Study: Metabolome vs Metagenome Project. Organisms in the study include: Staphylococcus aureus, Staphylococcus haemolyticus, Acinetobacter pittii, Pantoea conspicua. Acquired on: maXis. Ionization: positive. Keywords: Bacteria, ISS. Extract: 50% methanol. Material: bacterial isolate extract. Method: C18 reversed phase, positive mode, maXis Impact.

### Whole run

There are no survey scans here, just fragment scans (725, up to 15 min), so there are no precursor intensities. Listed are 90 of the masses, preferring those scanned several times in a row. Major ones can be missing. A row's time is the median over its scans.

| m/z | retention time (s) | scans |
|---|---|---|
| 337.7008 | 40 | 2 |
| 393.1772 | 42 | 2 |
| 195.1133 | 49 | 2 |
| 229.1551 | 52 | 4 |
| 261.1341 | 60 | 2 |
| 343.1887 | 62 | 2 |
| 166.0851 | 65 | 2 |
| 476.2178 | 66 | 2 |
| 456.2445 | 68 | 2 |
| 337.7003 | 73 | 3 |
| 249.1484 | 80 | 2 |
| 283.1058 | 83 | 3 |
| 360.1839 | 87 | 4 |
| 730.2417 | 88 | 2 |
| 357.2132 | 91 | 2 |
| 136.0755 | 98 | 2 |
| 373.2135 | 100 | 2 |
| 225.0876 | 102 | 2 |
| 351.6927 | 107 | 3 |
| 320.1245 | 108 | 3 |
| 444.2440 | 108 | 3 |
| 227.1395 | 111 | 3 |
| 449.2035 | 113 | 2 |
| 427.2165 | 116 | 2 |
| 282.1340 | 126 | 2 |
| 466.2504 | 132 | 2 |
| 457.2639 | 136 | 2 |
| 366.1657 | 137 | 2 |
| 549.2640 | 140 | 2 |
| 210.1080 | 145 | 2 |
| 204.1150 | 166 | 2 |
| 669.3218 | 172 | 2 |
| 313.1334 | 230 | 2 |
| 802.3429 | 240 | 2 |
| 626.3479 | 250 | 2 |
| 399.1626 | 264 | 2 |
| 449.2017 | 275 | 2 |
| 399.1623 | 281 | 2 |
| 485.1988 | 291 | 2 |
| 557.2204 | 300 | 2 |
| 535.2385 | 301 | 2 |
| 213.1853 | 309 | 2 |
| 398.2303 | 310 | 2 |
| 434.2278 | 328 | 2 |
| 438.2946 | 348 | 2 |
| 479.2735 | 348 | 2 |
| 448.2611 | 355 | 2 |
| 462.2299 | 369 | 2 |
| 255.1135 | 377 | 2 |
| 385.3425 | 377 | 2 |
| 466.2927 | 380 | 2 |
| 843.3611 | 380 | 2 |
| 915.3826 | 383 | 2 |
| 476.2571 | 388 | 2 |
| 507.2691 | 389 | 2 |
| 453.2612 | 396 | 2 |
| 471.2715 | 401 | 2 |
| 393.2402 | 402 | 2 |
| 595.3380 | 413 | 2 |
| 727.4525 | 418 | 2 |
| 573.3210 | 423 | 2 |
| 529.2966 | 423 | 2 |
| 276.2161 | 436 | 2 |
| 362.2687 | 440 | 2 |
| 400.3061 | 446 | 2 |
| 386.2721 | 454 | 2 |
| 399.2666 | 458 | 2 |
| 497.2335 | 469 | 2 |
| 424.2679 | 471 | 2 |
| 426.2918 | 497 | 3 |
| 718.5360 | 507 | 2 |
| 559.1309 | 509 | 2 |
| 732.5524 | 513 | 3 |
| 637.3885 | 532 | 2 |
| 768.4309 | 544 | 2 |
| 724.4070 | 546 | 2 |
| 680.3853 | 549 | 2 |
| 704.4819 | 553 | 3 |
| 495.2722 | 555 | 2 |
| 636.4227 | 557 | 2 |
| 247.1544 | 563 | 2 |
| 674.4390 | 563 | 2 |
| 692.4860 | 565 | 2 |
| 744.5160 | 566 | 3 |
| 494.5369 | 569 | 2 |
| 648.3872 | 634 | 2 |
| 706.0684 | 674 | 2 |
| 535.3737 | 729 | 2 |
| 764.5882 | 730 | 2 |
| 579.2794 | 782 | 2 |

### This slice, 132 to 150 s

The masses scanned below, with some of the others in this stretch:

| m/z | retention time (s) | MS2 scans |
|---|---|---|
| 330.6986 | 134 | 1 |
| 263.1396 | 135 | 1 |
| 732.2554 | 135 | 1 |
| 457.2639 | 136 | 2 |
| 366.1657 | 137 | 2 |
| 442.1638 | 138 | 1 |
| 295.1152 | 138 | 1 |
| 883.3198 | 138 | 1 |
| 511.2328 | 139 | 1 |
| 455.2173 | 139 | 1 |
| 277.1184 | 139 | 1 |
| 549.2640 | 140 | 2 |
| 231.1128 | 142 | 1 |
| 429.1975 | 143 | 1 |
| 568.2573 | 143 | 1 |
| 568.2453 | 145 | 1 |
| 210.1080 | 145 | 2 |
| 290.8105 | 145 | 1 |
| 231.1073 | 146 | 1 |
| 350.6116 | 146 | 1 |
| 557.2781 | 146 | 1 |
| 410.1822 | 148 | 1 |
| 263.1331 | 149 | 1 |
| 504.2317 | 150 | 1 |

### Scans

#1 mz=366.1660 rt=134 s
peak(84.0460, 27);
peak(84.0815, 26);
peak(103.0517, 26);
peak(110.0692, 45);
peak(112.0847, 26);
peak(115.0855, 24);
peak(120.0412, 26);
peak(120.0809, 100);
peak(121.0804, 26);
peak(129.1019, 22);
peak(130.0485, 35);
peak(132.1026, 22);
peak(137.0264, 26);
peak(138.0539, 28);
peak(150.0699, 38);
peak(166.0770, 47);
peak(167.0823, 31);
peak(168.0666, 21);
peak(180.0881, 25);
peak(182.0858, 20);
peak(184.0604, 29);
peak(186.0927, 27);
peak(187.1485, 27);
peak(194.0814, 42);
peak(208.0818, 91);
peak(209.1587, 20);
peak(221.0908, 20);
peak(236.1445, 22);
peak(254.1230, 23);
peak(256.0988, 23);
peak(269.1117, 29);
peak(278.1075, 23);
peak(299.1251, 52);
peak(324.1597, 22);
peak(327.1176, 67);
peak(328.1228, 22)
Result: Low-mass fragments fit 132.1026 C6H14NO2+, 120.0809 C8H10N+, 115.0855 C5H11N2O+, 84.0815 C5H10N+.

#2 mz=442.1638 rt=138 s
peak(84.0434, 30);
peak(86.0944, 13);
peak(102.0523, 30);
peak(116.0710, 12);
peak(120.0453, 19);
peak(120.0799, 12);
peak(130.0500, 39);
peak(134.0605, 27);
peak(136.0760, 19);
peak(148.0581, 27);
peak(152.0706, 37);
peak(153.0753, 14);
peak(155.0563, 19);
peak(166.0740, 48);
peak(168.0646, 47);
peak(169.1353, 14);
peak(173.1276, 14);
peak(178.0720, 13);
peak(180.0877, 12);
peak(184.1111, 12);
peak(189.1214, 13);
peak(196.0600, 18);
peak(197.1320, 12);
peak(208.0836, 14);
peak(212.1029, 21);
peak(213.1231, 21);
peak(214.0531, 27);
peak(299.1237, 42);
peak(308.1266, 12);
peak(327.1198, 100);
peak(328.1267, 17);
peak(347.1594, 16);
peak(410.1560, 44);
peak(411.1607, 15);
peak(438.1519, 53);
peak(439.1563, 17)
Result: Low-mass fragments fit 136.0760 C8H10NO+, 130.0500 C5H8NO3+, 120.0799 C8H10N+, 116.0710 C5H10NO2+, 84.0434 C4H6NO+.

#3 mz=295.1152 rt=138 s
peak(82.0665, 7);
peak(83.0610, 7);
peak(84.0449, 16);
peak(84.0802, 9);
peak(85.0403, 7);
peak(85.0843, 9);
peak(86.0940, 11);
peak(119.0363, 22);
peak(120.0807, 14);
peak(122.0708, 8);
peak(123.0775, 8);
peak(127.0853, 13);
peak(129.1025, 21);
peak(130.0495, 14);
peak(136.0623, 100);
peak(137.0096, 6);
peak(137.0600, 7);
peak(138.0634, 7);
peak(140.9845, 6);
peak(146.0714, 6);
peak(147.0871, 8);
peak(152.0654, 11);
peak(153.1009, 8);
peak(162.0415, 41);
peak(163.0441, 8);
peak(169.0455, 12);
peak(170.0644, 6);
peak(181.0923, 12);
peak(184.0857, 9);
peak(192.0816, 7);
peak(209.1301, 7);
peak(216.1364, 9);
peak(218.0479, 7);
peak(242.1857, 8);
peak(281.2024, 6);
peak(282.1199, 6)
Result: Likely formula C11H14N6O4 ([M+H]+, ion C11H15N6O4+). A better scan would help confirm this. (p = 0.81).
Annotated peaks:
83.0610 C4H7N2+
84.0449 C4H6NO+
84.0802 C5H10N+
85.0403 C3H5N2O+
119.0363 C7H5NO+•
120.0807 C8H10N+
122.0708 C6H8N3+
130.0495 C5H8NO3+
136.0623 C5H6N5+
137.0096 C4HN4O2+
146.0714 C8H8N3+
147.0871 C4H11N4O2+
162.0415 C6H4N5O+
Candidates for C11H14N6O4 [M+H]+, with the chance of each:
COC(=O)C(NC(=O)Nc1ncnc2nc[nH]c12)C(C)O (in silico) (17%)
not listed (83%)

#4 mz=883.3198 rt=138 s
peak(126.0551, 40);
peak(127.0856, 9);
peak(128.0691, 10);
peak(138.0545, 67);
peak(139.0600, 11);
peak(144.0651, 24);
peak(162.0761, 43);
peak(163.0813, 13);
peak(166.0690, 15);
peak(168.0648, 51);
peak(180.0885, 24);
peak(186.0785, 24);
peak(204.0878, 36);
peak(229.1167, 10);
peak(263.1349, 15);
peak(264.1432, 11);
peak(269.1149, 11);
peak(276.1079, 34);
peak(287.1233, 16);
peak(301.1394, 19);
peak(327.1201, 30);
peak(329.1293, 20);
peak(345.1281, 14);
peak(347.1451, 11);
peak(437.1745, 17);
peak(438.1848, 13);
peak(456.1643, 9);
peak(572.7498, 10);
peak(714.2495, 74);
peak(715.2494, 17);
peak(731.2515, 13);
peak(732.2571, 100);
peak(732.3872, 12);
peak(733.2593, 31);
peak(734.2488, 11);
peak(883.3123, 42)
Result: Low-mass fragments fit 144.0651 C6H10NO3+, 126.0551 C6H8NO2+.

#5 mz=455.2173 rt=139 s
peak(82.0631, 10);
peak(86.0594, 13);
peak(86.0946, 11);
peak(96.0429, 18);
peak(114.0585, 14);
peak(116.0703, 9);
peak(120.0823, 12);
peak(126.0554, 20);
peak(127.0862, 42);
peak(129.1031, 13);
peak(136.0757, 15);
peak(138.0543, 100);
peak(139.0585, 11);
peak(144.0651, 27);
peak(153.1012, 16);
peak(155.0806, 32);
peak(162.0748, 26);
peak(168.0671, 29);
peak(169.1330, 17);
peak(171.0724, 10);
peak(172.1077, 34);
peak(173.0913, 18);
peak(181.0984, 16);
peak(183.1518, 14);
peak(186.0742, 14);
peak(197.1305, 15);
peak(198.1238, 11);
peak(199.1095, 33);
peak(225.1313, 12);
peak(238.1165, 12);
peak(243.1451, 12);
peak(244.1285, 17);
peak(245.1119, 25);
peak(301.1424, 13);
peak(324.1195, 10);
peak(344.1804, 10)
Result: Best ion formula, uncertain: C25H31N2O6+. (p = 0.55).
Annotated peaks:
86.0594 C4H8NO+
116.0703 C5H10NO2+
126.0554 C6H8NO2+
127.0862 C6H11N2O+
136.0757 C8H10NO+
138.0543 C7H8NO2+
144.0651 C6H10NO3+
153.1012 C8H13N2O+
155.0806 C7H11N2O2+
168.0671 C11H8N2+•
169.1330 C9H17N2O+
173.0913 C7H13N2O3+
245.1119 C10H17N2O5+
301.1424 C18H21O4+

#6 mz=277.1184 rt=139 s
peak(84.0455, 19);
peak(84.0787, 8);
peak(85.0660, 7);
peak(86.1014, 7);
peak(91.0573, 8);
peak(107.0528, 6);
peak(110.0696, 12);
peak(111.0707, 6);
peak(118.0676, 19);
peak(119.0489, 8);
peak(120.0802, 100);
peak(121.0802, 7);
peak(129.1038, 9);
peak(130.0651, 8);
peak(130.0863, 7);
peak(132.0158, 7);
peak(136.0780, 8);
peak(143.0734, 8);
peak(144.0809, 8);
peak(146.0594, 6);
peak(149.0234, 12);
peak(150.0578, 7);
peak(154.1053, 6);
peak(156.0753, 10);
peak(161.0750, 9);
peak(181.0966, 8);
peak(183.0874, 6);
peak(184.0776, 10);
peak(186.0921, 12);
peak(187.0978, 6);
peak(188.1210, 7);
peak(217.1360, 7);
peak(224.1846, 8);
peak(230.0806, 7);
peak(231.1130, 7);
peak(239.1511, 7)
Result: Likely formula C14H16N2O4 ([M+H]+, ion C14H17N2O4+). (p = 0.84). Class: Carboxylic acids and derivatives.
Annotated peaks:
119.0489 C8H7O+
120.0802 C8H10N+
130.0651 C9H8N+
130.0863 C6H12NO2+
144.0809 C10H10N+
146.0594 C9H8NO+
149.0234 C8H5O3+
181.0966 C9H13N2O2+ (C5H4O2 lost)
186.0921 C12H12NO+ (C2H5NO3 lost)
230.0806 C13H12NO3+ (CH5NO lost)
231.1130 C13H15N2O2+ (CH2O2 lost)

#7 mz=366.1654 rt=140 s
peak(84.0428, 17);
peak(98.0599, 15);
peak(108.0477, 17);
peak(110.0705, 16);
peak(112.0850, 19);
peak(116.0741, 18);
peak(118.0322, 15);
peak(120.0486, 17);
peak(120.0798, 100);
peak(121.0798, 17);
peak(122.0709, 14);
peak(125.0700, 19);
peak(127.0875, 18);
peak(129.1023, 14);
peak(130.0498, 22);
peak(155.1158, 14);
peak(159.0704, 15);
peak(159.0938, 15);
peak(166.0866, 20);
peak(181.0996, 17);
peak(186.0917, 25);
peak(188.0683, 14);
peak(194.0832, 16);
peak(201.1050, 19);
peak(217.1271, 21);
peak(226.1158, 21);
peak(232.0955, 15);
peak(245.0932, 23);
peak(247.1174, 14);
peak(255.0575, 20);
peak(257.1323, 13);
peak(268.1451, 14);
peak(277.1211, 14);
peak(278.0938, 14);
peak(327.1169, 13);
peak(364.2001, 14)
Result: Low-mass fragments fit 130.0498 C5H8NO3+, 129.1023 C6H13N2O+, 122.0709 C6H8N3+, 120.0798 C8H10N+, 110.0705 C5H8N3+.

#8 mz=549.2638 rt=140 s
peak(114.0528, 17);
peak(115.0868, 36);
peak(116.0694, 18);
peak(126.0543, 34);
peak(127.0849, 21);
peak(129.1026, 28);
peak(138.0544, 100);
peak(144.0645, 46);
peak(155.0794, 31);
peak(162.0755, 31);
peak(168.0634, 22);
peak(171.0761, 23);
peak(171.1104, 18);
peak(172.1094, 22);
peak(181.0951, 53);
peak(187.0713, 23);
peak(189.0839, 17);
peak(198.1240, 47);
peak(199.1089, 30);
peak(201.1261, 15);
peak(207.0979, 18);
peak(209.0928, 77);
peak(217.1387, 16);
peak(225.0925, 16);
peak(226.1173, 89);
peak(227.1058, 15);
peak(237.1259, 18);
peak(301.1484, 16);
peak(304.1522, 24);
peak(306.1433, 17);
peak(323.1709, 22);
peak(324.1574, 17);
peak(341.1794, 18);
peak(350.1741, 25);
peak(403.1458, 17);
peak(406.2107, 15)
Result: Low-mass fragments fit 171.0761 C7H11N2O3+, 144.0645 C6H10NO3+, 129.1026 C6H13N2O+, 115.0868 C5H11N2O+.

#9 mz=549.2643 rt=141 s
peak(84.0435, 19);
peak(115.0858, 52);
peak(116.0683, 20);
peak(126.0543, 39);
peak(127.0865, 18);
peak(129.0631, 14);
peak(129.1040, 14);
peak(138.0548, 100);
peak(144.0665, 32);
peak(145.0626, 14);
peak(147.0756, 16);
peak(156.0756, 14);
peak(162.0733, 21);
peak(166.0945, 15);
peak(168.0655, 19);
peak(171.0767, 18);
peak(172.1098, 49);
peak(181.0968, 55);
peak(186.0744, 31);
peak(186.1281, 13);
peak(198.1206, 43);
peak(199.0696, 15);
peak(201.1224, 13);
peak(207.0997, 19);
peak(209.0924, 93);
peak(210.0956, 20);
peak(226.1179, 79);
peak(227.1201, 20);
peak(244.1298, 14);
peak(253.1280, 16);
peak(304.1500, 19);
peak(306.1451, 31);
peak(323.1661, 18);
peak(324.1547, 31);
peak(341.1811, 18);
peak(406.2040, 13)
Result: Best ion formula, uncertain: C25H37N6O8+. A better scan would help confirm this. (p = 0.72).
Annotated peaks:
84.0435 C4H6NO+
115.0858 C5H11N2O+
126.0543 C6H8NO2+
127.0865 C6H11N2O+
138.0548 C7H8NO2+
145.0626 C8H7N3+•
147.0756 C5H11N2O3+
168.0655 C8H10NO3+
171.0767 C7H11N2O3+
181.0968 C9H13N2O2+
186.0744 C6H10N4O3+•
186.1281 C13H16N+
201.1224 C9H17N2O3+
209.0924 C10H13N2O3+
226.1179 C10H16N3O3+
244.1298 C10H18N3O4+
304.1500 C12H22N3O6+
306.1451 C15H20N3O4+
323.1661 C10H23N6O6+
324.1547 C15H22N3O5+
341.1811 C15H25N4O5+
406.2040 C16H30N4O8+•
Candidates for C25H36N6O8 [M+H]+, with the chance of each:
NC(=O)CCC(NC(=O)C1CCCN1C(=O)C1CCCN1C(=O)C1CCC(=O)N1)C(=O)N1CCCC1C(=O)O (in silico) (14%)
not listed (86%)

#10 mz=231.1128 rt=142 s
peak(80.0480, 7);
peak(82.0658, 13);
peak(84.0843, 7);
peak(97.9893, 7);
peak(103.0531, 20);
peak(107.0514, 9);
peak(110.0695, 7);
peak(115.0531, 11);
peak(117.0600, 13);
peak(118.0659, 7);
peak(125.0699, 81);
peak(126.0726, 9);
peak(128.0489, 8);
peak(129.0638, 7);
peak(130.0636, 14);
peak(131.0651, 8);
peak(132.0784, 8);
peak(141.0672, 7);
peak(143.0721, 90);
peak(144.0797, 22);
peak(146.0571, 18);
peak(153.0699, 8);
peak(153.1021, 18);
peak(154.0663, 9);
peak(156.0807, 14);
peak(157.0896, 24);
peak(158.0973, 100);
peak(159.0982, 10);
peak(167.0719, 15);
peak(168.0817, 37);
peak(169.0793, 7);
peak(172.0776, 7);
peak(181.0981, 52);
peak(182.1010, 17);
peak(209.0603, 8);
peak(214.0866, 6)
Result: Ion formula C13H15N2O2+; adduct and structure open.

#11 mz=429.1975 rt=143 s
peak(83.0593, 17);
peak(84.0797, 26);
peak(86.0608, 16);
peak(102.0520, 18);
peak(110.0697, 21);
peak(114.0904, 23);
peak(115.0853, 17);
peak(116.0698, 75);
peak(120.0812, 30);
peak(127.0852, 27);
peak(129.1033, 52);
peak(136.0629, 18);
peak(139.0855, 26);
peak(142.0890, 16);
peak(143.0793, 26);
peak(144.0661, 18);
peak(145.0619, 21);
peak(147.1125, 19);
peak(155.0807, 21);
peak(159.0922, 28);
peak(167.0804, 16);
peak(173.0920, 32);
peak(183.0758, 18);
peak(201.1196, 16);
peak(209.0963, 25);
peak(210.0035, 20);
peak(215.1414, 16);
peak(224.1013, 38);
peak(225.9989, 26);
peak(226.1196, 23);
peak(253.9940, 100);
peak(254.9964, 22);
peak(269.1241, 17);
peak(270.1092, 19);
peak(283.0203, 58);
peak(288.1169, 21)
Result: Neutral losses: C8H13NO5 to 226.1196. Low-mass fragments fit 147.1125 C6H15N2O2+, 144.0661 C6H10NO3+, 120.0812 C8H10N+, 116.0698 C5H10NO2+, 86.0608 C4H8NO+, 84.0797 C5H10N+.

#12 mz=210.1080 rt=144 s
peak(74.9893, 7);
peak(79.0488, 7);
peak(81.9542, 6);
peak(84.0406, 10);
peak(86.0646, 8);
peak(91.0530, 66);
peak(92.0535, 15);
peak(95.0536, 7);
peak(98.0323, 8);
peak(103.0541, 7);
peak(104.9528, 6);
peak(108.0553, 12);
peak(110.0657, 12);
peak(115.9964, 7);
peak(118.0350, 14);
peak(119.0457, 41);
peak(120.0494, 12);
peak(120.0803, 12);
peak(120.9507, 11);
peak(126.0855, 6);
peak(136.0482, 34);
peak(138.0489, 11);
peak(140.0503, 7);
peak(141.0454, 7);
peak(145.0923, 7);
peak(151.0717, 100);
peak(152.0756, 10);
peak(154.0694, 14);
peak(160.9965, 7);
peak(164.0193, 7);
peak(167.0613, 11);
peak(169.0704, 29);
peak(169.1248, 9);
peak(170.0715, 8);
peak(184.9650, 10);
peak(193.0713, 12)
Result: Neutral losses: C3H9NO2 to 119.0457.

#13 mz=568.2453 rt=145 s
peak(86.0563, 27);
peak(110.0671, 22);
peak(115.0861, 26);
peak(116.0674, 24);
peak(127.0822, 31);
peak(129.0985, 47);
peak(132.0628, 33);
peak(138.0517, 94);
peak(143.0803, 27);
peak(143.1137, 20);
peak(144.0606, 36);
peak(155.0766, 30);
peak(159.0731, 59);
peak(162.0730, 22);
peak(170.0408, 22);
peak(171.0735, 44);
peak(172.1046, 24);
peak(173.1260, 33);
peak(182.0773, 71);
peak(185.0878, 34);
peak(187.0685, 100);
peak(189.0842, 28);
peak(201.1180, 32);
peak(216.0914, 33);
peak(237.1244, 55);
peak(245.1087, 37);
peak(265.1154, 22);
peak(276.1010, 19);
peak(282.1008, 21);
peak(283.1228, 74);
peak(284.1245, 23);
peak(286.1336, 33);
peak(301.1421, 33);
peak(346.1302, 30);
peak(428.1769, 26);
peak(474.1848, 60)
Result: Low-mass fragments fit 115.0861 C5H11N2O+.

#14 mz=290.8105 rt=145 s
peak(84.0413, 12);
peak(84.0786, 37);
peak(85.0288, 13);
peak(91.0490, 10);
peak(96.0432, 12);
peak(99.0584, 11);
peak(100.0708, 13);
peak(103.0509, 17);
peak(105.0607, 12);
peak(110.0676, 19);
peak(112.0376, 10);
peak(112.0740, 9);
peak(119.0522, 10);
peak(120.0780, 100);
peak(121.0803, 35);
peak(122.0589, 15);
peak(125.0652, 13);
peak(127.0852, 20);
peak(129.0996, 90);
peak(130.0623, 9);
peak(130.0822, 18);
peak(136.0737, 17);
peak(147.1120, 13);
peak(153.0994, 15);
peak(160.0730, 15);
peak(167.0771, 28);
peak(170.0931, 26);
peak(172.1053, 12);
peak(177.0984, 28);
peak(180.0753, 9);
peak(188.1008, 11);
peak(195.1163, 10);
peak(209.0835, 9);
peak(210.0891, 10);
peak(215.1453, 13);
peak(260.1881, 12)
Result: Low-mass fragments fit 85.0288 C4H5O2+.

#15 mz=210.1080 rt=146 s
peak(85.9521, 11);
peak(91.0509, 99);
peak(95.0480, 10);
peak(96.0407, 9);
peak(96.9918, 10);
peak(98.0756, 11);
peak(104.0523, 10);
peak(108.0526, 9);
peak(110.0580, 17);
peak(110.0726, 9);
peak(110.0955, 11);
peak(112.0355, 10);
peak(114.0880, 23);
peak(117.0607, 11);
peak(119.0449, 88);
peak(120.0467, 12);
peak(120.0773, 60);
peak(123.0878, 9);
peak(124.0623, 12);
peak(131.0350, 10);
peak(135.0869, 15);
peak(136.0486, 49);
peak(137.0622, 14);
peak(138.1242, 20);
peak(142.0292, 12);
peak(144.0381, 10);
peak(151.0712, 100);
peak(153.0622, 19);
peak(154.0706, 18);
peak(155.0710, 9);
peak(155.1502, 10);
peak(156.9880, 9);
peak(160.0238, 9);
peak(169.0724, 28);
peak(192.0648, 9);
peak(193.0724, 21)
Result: Neutral losses: C3H9NO2 to 119.0449. Low-mass fragments fit 110.0955 C7H12N+. Ranked ion formulas (unconfirmed): C6H16N3O5+, score 0.17.

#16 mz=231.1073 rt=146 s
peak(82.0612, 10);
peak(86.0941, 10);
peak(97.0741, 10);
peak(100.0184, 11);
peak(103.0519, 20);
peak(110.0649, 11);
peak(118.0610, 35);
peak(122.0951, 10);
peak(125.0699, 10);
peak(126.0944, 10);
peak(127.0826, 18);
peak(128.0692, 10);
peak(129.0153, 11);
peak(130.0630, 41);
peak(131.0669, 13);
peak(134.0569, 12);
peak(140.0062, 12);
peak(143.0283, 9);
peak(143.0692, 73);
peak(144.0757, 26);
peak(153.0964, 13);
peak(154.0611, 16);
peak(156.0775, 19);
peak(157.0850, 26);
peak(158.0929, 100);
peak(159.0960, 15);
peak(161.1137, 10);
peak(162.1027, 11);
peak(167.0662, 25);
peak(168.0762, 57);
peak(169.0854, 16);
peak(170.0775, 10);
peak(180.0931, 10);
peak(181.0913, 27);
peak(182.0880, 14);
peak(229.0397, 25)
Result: Low-mass fragments fit 168.0762 C7H10N3O2+, 144.0757 C5H10N3O2+.

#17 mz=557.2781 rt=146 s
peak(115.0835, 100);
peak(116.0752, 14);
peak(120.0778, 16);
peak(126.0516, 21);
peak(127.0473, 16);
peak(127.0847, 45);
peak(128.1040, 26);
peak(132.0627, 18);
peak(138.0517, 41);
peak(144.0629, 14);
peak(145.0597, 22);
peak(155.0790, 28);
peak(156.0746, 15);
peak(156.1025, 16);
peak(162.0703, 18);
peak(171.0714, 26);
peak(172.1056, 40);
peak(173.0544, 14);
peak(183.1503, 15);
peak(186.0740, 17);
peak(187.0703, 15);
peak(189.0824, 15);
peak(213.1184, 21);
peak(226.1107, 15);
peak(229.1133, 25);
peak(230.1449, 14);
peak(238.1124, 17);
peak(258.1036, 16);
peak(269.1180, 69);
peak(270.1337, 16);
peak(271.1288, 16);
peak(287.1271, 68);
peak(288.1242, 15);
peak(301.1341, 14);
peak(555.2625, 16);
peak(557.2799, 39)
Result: Low-mass fragments fit 156.1025 C8H14NO2+, 145.0597 C5H9N2O3+.

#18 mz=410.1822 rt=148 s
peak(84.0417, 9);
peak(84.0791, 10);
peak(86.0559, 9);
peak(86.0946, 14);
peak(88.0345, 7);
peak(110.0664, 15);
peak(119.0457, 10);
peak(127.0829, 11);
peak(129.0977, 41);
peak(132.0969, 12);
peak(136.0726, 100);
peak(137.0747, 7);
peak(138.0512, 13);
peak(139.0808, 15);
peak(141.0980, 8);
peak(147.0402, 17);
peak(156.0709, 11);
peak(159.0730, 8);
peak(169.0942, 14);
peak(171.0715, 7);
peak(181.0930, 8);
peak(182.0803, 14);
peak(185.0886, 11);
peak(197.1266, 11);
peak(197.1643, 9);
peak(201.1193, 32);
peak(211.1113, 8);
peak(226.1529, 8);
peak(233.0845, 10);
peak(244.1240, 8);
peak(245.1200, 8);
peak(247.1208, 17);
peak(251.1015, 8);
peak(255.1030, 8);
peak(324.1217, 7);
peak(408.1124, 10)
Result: Best ion formula, uncertain: C21H24N5O4+. (p = 0.55).
Annotated peaks:
119.0457 C3H7N2O3+
147.0402 C4H7N2O4+
181.0930 C4H13N4O4+
182.0803 C9H12NO3+
197.1266 C8H15N5O+•
211.1113 C15H15O+
233.0845 C16H11NO+•
247.1208 C14H17NO3+•
251.1015 C12H15N2O4+
324.1217 C19H18NO4+ (C2H6N4 lost)

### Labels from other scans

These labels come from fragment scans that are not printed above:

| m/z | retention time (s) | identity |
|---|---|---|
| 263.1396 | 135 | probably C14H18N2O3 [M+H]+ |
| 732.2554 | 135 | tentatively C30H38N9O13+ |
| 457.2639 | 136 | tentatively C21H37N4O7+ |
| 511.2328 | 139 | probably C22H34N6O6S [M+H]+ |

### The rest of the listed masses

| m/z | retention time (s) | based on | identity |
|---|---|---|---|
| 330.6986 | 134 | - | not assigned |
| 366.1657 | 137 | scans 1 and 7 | not assigned |
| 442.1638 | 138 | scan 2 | not assigned |
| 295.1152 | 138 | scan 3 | probably C11H14N6O4 [M+H]+ |
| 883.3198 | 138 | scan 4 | not assigned |
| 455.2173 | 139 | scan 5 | tentatively C25H31N2O6+ |
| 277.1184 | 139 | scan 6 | probably C14H16N2O4 [M+H]+ |
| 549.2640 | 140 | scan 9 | tentatively C25H37N6O8+ |
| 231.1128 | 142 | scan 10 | probably C13H15N2O2+ |
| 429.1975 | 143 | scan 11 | not assigned |
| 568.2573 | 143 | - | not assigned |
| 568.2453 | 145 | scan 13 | not assigned |
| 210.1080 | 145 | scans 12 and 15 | not assigned |
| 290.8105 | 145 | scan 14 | not assigned |
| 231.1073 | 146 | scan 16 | not assigned |
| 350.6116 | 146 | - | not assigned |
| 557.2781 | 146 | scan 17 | not assigned |
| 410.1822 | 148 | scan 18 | tentatively C21H24N5O4+ |
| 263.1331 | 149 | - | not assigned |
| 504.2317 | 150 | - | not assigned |